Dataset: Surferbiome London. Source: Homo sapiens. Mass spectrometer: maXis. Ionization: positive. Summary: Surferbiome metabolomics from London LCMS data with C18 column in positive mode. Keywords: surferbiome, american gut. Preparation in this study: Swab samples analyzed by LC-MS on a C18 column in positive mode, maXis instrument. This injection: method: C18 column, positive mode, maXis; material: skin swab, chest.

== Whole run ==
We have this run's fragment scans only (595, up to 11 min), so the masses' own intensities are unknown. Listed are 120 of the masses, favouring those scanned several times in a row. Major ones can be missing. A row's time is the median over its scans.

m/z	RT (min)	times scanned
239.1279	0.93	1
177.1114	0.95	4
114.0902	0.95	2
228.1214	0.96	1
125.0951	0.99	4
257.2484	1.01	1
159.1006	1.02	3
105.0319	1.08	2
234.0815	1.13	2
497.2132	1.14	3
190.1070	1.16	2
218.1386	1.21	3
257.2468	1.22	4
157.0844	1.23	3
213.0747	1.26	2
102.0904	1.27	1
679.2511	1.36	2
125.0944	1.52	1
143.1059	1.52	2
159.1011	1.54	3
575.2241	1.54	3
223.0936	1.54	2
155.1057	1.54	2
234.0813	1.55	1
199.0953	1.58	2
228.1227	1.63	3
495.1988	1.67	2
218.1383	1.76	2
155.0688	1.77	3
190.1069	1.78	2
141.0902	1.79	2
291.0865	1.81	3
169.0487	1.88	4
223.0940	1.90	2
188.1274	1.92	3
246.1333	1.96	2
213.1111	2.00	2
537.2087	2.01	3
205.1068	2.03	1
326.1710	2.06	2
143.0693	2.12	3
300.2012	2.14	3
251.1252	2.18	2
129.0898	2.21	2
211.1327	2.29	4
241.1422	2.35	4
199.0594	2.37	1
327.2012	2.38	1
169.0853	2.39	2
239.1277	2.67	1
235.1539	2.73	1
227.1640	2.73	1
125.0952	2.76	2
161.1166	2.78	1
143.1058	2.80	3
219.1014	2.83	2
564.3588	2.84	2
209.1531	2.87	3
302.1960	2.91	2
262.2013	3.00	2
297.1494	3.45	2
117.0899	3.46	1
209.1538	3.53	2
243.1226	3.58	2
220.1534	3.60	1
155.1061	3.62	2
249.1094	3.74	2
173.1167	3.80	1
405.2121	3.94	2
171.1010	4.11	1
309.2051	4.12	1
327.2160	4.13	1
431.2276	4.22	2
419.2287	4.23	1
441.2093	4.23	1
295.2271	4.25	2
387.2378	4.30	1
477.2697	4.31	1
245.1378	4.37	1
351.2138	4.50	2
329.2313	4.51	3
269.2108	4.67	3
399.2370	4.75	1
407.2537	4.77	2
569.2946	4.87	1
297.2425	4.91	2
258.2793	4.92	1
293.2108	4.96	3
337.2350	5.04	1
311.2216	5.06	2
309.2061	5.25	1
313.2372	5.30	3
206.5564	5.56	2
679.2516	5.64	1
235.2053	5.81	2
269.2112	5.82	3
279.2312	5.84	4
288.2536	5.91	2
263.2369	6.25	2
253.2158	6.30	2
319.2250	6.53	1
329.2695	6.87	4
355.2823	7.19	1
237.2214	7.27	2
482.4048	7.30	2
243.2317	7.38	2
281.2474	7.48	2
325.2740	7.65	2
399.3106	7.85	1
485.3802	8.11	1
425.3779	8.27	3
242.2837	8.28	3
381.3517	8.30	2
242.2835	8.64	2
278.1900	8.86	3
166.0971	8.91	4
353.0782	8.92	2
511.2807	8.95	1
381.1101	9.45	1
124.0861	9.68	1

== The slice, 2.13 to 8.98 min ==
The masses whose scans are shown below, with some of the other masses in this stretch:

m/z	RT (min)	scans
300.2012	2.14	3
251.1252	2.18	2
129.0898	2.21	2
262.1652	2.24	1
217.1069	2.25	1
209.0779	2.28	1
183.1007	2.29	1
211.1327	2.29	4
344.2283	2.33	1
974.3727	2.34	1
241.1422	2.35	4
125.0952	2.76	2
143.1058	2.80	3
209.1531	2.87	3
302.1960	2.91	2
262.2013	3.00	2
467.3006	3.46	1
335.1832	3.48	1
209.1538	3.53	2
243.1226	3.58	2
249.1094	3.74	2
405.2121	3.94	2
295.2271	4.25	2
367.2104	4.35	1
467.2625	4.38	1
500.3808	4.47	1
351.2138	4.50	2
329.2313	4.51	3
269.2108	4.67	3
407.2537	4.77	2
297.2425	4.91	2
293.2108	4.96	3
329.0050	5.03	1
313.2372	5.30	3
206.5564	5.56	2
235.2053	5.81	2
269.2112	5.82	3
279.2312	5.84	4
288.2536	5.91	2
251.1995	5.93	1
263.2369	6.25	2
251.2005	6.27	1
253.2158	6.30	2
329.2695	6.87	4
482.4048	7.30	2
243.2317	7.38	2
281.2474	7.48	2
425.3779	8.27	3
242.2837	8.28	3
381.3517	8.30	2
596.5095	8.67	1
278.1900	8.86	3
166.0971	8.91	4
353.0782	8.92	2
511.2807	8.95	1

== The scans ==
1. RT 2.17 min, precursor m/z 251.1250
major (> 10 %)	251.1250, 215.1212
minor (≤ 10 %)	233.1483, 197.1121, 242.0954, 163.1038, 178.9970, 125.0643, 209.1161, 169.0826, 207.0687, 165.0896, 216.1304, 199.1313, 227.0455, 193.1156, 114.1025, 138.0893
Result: Tentative composition C12H20NaO4+. Another ion of the same compound would help confirm this.

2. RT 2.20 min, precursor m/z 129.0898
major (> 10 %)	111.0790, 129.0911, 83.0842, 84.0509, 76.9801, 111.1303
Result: Precursor loses H2O to 111.0790, CH2O2 to 83.0842. No confident formula. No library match.

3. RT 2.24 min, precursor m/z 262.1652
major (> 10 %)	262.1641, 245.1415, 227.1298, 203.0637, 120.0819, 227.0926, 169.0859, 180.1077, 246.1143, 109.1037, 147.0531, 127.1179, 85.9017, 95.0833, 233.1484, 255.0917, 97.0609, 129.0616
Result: Tentative composition C12H24NO5+. A better scan would help confirm this. Much of the strong signal is not assigned to this ion.

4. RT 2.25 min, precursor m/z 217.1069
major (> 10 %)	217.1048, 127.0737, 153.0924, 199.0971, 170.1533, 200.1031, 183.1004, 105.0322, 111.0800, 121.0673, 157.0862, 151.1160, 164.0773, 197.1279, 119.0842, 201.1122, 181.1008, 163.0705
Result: Tentative composition C10H17O5+.

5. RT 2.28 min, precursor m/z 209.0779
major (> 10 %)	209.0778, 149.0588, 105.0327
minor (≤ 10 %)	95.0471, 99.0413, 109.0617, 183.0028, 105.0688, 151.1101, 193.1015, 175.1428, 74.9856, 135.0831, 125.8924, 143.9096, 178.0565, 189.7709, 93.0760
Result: Tentative composition C9H14NaO4+. A better scan would help confirm this.

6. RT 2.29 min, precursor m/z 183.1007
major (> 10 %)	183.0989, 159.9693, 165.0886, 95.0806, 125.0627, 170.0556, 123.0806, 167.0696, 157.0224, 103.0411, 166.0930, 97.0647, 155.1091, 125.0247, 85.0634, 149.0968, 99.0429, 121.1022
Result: Precursor loses H2O to 165.0886. Low-mass fragments fit 123.0806 C8H11O+, 97.0647 C6H9O+. No confident formula. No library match.

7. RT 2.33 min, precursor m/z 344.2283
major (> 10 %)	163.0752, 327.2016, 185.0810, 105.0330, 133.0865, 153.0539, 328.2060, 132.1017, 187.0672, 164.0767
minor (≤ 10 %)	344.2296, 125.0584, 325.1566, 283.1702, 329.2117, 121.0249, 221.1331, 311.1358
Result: Likely heptaethylene glycol, OCCOCCOCCOCCOCCOCCOCCO (C14H30O8, [M+NH4]+). A better scan would help confirm this. (p = 0.83).
Annotated peaks: m/z 105.0330 C7H5O+; m/z 125.0584 C7H9O2+; m/z 153.0539 C8H9O3+; m/z 163.0752 C10H11O2+; m/z 185.0810 C9H13O4+; m/z 327.2016 C14H31O8+; m/z 344.2296 C14H34NO8+ (precursor)
Ranked candidates for C14H30O8 [M+NH4]+: heptaethylene glycol, OCCOCCOCCOCCOCCOCCOCCO 0.83; none of these 0.17

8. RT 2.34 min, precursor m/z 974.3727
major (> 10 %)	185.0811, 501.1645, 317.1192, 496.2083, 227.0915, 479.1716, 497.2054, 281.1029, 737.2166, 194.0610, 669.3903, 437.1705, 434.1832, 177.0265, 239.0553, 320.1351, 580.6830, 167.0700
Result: [2M+NH4]+ of C20H30O13; probably Kelampayoside A, COc1cc(OC2OC(COC3OCC(O)(CO)C3O)C(O)C(O)C2O)cc(OC)c1OC or a near isomer. (p = 0.83). Class: Organooxygen compounds. Another ion of the same compound would help confirm this.
Annotated peaks: m/z 167.0700 C9H11O3+; m/z 185.0811 C9H13O4+; m/z 227.0915 C11H15O5+; m/z 239.0553 C11H11O6+; m/z 281.1029 C17H15NO3+•; m/z 317.1192 C24H15N+•; m/z 434.1832 C15H32NO13+; m/z 437.1705 C29H25O4+; m/z 479.1716 C20H31O13+; m/z 496.2083 C31H30NO5+; m/z 497.2054 C17H37O16+; m/z 737.2166 C23H45O26+

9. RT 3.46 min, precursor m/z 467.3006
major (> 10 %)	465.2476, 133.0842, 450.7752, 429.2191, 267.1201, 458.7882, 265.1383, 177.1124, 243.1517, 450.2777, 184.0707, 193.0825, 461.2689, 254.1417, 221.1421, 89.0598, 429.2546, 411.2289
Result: Low-mass fragments fit 89.0598 C4H9O2+. Often a marker: 89.0598 (polyethylene glycol unit); isomers are possible. No confident formula. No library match.

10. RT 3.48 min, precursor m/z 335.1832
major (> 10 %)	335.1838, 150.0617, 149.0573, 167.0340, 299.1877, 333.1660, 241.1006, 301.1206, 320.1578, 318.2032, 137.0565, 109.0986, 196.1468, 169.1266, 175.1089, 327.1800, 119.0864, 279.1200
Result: Precursor loses C4H8 to 279.1200. No confident formula. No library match.

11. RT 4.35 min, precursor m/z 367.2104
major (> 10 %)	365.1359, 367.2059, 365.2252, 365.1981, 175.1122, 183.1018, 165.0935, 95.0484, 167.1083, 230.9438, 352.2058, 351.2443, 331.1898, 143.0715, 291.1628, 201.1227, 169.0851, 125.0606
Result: No confident formula. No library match.

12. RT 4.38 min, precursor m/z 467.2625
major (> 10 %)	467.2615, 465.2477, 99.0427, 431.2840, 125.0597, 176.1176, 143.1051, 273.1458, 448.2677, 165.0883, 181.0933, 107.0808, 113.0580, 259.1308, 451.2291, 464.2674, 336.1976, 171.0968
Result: Precursor loses HCl to 431.2840. Low-mass fragments fit 125.0597 C7H9O2+, 107.0808 C3H11N2O2+. No confident formula. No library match.

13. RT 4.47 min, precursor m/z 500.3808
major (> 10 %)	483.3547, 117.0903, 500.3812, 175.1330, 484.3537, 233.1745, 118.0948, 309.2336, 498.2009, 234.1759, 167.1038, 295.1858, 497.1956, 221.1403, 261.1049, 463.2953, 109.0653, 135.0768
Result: Formula candidates: C28H51N3NaO3+, score 0.92. The first would be C28H51N3O3 as [M+Na]+. Assuming C28H51N3NaO3+: peaks explained: 483.3547 C28H48N2NaO3+, 175.1330 C9H19O3+, 167.1038 C8H16NaO2+, 117.0903 C6H13O2+, 109.0653 C7H9O+. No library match.

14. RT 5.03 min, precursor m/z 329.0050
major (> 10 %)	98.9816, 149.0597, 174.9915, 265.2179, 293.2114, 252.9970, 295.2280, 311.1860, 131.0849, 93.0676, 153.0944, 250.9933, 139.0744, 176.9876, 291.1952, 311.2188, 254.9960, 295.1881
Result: No confident formula. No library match.

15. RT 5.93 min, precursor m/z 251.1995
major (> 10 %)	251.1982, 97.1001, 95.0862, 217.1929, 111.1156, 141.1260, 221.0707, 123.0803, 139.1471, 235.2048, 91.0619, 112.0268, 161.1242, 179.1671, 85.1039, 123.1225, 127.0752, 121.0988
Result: Tentative composition C16H27O2+. A better scan would help confirm this.

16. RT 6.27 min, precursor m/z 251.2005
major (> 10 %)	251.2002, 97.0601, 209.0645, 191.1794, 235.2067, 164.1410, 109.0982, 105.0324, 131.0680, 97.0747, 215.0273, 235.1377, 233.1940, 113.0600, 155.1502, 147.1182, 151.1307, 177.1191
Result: Tentative composition C16H27O2+. A better scan would help confirm this. Much of the strong signal is not assigned to this ion.

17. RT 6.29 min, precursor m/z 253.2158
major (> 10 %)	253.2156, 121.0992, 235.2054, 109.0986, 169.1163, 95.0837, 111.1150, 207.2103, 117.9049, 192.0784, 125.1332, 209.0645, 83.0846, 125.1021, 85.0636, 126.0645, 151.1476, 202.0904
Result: Composition C16H29O2+; not identified further. Much of the strong signal is not assigned to this ion.

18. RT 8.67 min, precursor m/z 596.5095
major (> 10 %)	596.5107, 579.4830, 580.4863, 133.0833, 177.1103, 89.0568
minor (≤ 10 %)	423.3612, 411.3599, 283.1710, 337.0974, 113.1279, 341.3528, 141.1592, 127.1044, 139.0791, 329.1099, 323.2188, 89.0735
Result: Tentative composition C32H70NO8+.

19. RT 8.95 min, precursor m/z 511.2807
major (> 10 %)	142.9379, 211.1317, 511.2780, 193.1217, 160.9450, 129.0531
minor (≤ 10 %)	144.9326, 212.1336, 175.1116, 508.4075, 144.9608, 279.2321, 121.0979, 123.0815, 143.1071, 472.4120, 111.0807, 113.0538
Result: Low-mass fragments fit 111.0807 C7H11O+. No confident formula. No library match.

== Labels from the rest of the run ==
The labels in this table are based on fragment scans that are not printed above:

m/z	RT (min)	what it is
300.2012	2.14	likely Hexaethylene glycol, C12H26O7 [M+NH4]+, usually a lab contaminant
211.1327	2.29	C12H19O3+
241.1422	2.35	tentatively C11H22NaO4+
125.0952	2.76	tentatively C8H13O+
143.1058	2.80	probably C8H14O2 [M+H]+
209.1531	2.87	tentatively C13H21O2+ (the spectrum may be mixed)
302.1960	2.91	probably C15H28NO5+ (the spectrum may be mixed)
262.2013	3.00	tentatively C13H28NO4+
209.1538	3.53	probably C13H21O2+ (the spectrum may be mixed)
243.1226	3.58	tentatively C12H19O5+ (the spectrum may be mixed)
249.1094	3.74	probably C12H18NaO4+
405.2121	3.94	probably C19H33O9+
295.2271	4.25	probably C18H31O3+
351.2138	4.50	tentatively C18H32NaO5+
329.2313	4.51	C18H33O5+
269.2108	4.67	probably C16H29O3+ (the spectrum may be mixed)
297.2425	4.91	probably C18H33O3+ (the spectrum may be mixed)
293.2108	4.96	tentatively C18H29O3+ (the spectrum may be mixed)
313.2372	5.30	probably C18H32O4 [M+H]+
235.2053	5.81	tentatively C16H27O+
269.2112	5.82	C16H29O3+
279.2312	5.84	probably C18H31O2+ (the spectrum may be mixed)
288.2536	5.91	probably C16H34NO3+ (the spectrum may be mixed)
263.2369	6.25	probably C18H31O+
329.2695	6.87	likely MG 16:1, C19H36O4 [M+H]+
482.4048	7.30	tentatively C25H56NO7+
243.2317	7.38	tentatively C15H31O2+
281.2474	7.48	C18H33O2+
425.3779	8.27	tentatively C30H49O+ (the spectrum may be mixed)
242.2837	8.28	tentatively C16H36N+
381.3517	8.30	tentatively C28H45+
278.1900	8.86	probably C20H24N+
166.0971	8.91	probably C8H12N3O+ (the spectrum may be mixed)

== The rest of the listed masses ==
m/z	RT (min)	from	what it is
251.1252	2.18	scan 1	tentatively C12H20NaO4+
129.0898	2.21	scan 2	no label
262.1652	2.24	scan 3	tentatively C12H24NO5+ (the spectrum may be mixed)
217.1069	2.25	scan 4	tentatively C10H17O5+
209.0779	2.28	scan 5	tentatively C9H14NaO4+
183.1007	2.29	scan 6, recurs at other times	no label (perhaps background, or a peak's tail)
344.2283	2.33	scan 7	likely heptaethylene glycol, C14H30O8 [M+NH4]+, usually a lab contaminant
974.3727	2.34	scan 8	likely Kelampayoside A or an isomer, C20H30O13 [2M+NH4]+
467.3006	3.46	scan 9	no label
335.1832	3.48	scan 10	no label
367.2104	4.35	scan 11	no label
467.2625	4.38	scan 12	no label
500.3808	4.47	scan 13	no label
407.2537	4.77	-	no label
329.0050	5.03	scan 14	no label
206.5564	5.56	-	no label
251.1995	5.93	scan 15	tentatively C16H27O2+
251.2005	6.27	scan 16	tentatively C16H27O2+ (the spectrum may be mixed)
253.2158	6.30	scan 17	probably C16H29O2+ (the spectrum may be mixed)
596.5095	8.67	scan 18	tentatively C32H70NO8+
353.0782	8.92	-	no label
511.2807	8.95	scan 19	no label